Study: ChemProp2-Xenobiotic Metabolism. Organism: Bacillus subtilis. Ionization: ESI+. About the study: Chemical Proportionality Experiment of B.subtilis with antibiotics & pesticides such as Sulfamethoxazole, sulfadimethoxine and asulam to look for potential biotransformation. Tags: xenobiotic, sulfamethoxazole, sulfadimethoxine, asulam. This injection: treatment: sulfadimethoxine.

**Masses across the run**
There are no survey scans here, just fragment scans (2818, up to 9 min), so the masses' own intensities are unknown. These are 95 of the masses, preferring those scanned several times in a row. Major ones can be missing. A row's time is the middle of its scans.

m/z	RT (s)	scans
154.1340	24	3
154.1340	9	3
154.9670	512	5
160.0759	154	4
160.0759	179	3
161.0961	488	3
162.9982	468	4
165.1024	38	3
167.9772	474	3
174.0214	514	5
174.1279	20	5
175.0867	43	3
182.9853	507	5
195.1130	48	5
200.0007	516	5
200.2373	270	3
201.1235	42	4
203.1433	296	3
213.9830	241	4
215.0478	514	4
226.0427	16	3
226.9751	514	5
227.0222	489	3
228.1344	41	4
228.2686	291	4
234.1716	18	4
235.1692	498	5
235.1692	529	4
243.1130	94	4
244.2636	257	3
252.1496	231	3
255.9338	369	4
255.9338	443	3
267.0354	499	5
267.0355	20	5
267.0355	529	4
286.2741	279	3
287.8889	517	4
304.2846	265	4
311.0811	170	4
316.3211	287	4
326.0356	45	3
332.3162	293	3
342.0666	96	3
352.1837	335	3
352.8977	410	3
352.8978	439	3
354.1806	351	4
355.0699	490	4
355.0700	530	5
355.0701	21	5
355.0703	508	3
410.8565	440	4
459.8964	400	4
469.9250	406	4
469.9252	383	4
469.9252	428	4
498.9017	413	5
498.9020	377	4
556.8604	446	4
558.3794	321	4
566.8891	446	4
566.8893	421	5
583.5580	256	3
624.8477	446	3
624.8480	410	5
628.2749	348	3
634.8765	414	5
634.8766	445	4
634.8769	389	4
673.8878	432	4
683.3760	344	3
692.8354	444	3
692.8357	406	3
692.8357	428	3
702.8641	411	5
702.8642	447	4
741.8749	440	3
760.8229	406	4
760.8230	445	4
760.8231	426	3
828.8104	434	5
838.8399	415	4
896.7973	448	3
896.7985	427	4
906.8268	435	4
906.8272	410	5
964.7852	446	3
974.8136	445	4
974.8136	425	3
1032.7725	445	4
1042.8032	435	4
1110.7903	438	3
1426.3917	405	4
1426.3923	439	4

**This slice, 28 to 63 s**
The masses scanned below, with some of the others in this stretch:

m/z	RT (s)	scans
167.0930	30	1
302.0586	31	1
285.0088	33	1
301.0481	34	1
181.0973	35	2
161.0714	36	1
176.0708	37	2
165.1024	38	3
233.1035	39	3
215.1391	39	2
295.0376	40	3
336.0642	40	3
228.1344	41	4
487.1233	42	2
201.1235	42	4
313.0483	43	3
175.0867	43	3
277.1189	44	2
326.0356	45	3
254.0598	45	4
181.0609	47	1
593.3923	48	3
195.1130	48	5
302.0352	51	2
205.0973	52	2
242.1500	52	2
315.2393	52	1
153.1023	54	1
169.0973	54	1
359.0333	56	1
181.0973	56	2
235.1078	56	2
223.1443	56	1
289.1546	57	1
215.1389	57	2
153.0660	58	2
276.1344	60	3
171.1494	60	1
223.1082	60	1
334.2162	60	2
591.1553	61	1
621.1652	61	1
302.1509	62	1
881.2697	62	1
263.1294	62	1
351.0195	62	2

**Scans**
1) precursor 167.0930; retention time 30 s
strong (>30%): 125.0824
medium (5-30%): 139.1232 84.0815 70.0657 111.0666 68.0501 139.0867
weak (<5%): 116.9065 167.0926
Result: C7H11N4O+; most likely C7H10N4O as [M+H]+. No structure assigned. Confidence 0.74.
Fragment ions: 167.0926 = C7H11N4O+ precursor | 125.0824 = C5H9N4+ loss of C2H2O | 111.0666 = C4H7N4+ loss of C3H4O | 84.0815 = C5H10N+ loss of C2HN3O | 70.0657 = C4H8N+ loss of C3H3N3O | 68.0501 = C4H6N+ loss of C3H5N3O

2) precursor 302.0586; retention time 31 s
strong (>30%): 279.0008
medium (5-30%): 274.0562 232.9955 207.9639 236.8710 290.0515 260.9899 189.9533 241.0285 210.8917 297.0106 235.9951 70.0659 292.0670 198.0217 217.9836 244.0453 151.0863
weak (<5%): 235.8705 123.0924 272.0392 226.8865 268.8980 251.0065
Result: Probably not a sample metabolite as such: calcium adduct ion, CaC7H20NO7S+. Confidence 0.53.

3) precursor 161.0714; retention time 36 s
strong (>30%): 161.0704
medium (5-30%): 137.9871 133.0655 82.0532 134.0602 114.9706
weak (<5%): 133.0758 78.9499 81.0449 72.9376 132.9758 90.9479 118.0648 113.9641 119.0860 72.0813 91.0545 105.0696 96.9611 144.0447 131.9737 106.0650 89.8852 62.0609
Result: Best ion formula, uncertain: C9H9N2O+.

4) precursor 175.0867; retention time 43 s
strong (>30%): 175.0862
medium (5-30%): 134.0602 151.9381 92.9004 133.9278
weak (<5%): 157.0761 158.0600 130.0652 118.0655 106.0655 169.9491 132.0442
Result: The ion is C10H11N2O+. Confidence 1.00.
Fragment ions: 175.0862 = C10H11N2O+ precursor | 158.0600 = C10H8NO+ loss of NH3 | 157.0761 = C10H9N2+ loss of H2O | 134.0602 = C8H8NO+ loss of C2H3N | 132.0442 = C8H6NO+ loss of C2H5N | 130.0652 = C9H8N+ loss of CH3NO | 118.0655 = C8H8N+ loss of C2H3NO | 106.0655 = C7H8N+ loss of C3H3NO

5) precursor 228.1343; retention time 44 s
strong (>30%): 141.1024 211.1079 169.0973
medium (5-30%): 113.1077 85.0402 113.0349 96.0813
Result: C10H18N3O3+; most likely C10H17N3O3 as [M+H]+. No structure assigned. Confidence 0.90.
Fragment ions: 211.1079 = C10H15N2O3+ loss of NH3 | 169.0973 = C8H13N2O2+ loss of C2H5NO | 141.1024 = C7H13N2O+ loss of C3H5NO2 | 113.1077 = C6H13N2+ | 113.0349 = C4H5N2O2+ | 96.0813 = C6H10N+ | 85.0402 = C3H5N2O+
Chance of each structure for C10H17N3O3 [M+H]+: Cordycedipeptide A, CCC(C)C1NC(=O)C(CC(N)=O)NC1=O 39% | CC(C)CC1NC(=O)C(CC(N)=O)NC1=O 20% | none of these 41%

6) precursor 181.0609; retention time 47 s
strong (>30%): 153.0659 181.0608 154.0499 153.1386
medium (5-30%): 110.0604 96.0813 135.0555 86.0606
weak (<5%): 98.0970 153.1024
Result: The ion is C8H9N2O3+. Confidence 0.99.
Fragment ions: 181.0608 = C8H9N2O3+ precursor | 154.0499 = C7H8NO3+ loss of HCN | 153.0659 = C7H9N2O2+ loss of CO | 135.0555 = C7H7N2O+ loss of CH2O2 | 110.0604 = C6H8NO+ loss of C2HNO2

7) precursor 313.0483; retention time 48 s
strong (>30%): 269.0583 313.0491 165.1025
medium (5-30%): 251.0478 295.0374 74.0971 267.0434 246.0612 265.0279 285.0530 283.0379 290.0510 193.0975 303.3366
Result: Precursor loses H2O to 295.0374, CO2 to 269.0583, CH2O2 to 267.0434. Formula: undetermined. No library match.

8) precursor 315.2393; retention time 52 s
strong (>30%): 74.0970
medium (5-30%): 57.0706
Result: Low-mass fragments fit 74.0970 C4H12N+. Ranked ion formulas (unconfirmed): C15H31N4O3+, score 0.30. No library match.

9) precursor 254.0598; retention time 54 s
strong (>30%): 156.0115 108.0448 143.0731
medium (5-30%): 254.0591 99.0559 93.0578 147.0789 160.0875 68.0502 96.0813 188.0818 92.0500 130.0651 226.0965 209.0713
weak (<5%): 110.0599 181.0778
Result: C10H12N3O3S+; most likely C10H11N3O3S as [M+H]+. No structure assigned. Confidence 1.00.
Fragment ions: 254.0591 = C10H12N3O3S+ precursor | 188.0818 = C10H10N3O+ loss of H2O2S | 160.0875 = C9H10N3+ loss of CH2O3S | 156.0115 = C6H6NO2S+ loss of C4H6N2O | 147.0789 = C8H9N3+• | 130.0651 = C9H8N+ | 110.0599 = C6H8NO+ | 108.0448 = C6H6NO+ | 99.0559 = C4H7N2O+ | 96.0813 = C6H10N+ | 93.0578 = C6H7N+• | 92.0500 = C6H6N+ | 68.0502 = C4H6N+

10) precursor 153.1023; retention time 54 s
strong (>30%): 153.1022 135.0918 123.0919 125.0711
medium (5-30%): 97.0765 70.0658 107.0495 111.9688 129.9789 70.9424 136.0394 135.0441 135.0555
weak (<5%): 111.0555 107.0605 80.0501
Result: The ion is C8H13N2O+. Confidence 0.97.
Fragment ions: 153.1022 = C8H13N2O+ precursor | 135.0918 = C8H11N2+ loss of H2O | 125.0711 = C6H9N2O+ loss of C2H4 | 123.0919 = C7H11N2+ loss of CH2O | 111.0555 = C5H7N2O+ loss of C3H6 | 107.0605 = C6H7N2+ loss of C2H6O | 107.0495 = C7H7O+ loss of CH6N2 | 97.0765 = C5H9N2+ loss of C3H4O | 80.0501 = C5H6N+ loss of C3H7NO | 70.0658 = C4H8N+ loss of C4H5NO

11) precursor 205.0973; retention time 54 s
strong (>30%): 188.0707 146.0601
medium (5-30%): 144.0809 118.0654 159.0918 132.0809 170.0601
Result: Tryptophan, C11H12N2O2, [M+H]+, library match (level 2). SMILES NC(Cc1c[nH]c2ccccc12)C(=O)O The isomer O=C(O)CNCc1c[nH]c2ccccc12 fits about as well.
Fragment ions: 188.0707 = C11H10NO2+ loss of NH3 | 170.0601 = C11H8NO+ loss of H2O + NH3 | 159.0918 = C10H11N2+ loss of CH2O2 | 146.0601 = C9H8NO+ loss of C2H5NO | 144.0809 = C10H10N+ loss of CH3NO2 | 132.0809 = C9H10N+ loss of C2H3NO2 | 118.0654 = C8H8N+ loss of C3H5NO2

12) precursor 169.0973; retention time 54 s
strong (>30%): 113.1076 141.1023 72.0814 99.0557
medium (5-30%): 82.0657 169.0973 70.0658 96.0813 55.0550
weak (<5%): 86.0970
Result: The ion is C8H13N2O2+. Confidence 1.00.
Fragment ions: 169.0973 = C8H13N2O2+ precursor | 141.1023 = C7H13N2O+ loss of CO | 113.1076 = C6H13N2+ loss of C2O2 | 99.0557 = C4H7N2O+ loss of C4H6O | 96.0813 = C6H10N+ loss of C2H3NO2 | 86.0970 = C5H12N+ loss of C3HNO2 | 82.0657 = C5H8N+ loss of C3H5NO2 | 72.0814 = C4H10N+ loss of C4H3NO2 | 70.0658 = C4H8N+ loss of C4H5NO2 | 55.0550 = C4H7+
Chance of each structure for C8H12N2O2 [M+H]+: Cyclo-(dehydroAla-l-Val), C=C1NC(=O)C(C(C)C)NC1=O 35% | 3-(2-methylpropylidene)piperazine-2,5-dione, CC(C)C=C1NC(=O)CNC1=O 5% | Cyclo(-Ala-Pro), CC1N=C(O)C2CCCN2C1=O 3% | none of these 57%

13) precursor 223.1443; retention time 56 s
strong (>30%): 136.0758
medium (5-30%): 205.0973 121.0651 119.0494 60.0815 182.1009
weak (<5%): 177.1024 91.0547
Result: The ion is C12H19N2O2+. Confidence 1.00.
Fragment ions: 177.1024 = C10H13N2O+ loss of C2H6O | 136.0758 = C8H10NO+ loss of C4H9NO | 121.0651 = C8H9O+ | 119.0494 = C8H7O+ | 91.0547 = C7H7+ | 60.0815 = C3H10N+

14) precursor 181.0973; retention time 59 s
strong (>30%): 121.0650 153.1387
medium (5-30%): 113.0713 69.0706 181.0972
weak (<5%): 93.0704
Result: The ion is C9H13N2O2+. Confidence 1.00.
Fragment ions: 181.0972 = C9H13N2O2+ precursor | 121.0650 = C8H9O+ loss of CH4N2O | 113.0713 = C5H9N2O+ loss of C4H4O | 93.0704 = C7H9+ loss of C2H4N2O2 | 69.0706 = C5H9+

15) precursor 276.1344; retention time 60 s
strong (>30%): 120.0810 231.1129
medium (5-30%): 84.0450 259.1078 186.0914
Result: The ion is C14H18N3O3+. Confidence 1.00.
Fragment ions: 259.1078 = C14H15N2O3+ loss of NH3 | 231.1129 = C13H15N2O2+ loss of CH3NO | 186.0914 = C12H12NO+ loss of C2H6N2O2 | 120.0810 = C8H10N+ | 84.0450 = C4H6NO+

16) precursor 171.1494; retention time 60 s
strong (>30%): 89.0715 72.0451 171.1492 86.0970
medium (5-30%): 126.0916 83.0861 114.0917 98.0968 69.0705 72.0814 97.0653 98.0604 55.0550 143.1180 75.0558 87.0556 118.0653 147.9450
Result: C9H19N2O+; most likely C9H18N2O as [M+H]+. No structure assigned. Confidence 0.92.
Fragment ions: 171.1492 = C9H19N2O+ precursor | 143.1180 = C7H15N2O+ loss of C2H4 | 126.0916 = C7H12NO+ loss of C2H7N | 114.0917 = C6H12NO+ loss of C3H7N | 98.0968 = C6H12N+ loss of C3H7NO | 98.0604 = C5H8NO+ loss of C4H11N | 97.0653 = C6H9O+ loss of C3H10N2 | 89.0715 = C3H9N2O+ loss of C6H10 | 87.0556 = C3H7N2O+ loss of C6H12 | 86.0970 = C5H12N+ loss of C4H7NO | 83.0861 = C6H11+ loss of C3H8N2O | 75.0558 = C2H7N2O+ loss of C7H12 | 72.0814 = C4H10N+ loss of C5H9NO | 72.0451 = C3H6NO+ loss of C6H13N | 69.0705 = C5H9+ | 55.0550 = C4H7+
Chance of each structure for C9H18N2O [M+H]+: 3-Cyclohexyl-1,1-dimethylurea, CN(C)C(=O)NC1CCCCC1 23% | none of these 77%

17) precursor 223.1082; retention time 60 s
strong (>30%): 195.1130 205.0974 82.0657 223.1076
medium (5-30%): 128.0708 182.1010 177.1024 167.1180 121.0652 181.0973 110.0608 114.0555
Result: C11H15N2O3+; most likely C11H14N2O3 as [M+H]+. No structure assigned. Confidence 0.83.
Fragment ions: 223.1076 = C11H15N2O3+ precursor | 205.0974 = C11H13N2O2+ loss of H2O | 195.1130 = C10H15N2O2+ loss of CO | 181.0973 = C9H13N2O2+ loss of C2H2O | 177.1024 = C10H13N2O+ loss of CH2O2 | 167.1180 = C9H15N2O+ loss of C2O2 | 128.0708 = C6H10NO2+ loss of C5H5NO | 121.0652 = C8H9O+ | 114.0555 = C5H8NO2+ | 110.0608 = C6H8NO+ | 82.0657 = C5H8N+

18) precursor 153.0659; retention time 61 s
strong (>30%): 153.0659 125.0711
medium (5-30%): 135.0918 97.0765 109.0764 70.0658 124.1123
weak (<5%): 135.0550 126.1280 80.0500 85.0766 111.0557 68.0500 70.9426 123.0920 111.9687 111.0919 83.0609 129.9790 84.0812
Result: The ion is C7H9N2O2+. Confidence 0.96.
Fragment ions: 153.0659 = C7H9N2O2+ precursor | 135.0550 = C7H7N2O+ loss of H2O | 125.0711 = C6H9N2O+ loss of CO | 111.0557 = C5H7N2O+ loss of C2H2O | 109.0764 = C6H9N2+ loss of CO2 | 97.0765 = C5H9N2+ loss of C2O2 | 83.0609 = C4H7N2+ loss of C3H2O2 | 80.0500 = C5H6N+ loss of C2H3NO2 | 70.0658 = C4H8N+ loss of C3HNO2 | 68.0500 = C4H6N+ loss of C3H3NO2

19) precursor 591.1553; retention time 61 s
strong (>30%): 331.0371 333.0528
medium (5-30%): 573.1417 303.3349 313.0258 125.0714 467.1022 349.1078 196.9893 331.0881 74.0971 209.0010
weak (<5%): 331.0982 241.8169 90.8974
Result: Best formula C23H25F3N4O11 as [M+H]+; not identified further.
Fragment ions: 74.0971 = C4H12N+

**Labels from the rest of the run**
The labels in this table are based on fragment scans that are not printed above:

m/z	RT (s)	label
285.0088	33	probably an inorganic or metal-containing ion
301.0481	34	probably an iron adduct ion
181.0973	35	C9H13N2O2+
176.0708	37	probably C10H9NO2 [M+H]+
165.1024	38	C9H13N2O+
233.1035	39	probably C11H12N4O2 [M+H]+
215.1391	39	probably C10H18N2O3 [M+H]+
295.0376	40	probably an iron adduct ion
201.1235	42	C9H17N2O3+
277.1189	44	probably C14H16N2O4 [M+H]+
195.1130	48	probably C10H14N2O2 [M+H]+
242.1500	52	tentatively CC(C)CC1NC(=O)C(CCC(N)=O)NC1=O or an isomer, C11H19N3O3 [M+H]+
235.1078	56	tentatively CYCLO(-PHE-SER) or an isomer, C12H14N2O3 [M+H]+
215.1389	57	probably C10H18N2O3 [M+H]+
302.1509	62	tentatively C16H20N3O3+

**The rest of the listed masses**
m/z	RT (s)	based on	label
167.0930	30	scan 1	probably C7H10N4O [M+H]+
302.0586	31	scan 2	probably a calcium adduct ion
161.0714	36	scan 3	tentatively C9H9N2O+
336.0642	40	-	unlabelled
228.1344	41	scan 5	probably C10H17N3O3 [M+H]+
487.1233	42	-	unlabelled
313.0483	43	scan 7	unlabelled
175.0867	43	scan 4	C10H11N2O+
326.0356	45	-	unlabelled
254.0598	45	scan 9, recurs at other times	probably C10H11N3O3S [M+H]+ (perhaps background, or a peak's tail)
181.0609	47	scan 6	C8H9N2O3+
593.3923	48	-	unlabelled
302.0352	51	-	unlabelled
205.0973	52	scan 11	putatively Tryptophan or an isomer, C11H12N2O2 [M+H]+
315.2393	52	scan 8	unlabelled
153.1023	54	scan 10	C8H13N2O+
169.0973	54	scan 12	C8H13N2O2+
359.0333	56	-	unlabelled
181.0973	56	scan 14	C9H13N2O2+
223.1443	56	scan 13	C12H19N2O2+
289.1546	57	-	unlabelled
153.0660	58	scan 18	C7H9N2O2+
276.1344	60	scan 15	C14H18N3O3+
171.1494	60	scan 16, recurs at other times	probably C9H18N2O [M+H]+ (perhaps background, or a peak's tail)
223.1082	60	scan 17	probably C11H14N2O3 [M+H]+
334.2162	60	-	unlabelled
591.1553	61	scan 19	probably C23H25F3N4O11 [M+H]+
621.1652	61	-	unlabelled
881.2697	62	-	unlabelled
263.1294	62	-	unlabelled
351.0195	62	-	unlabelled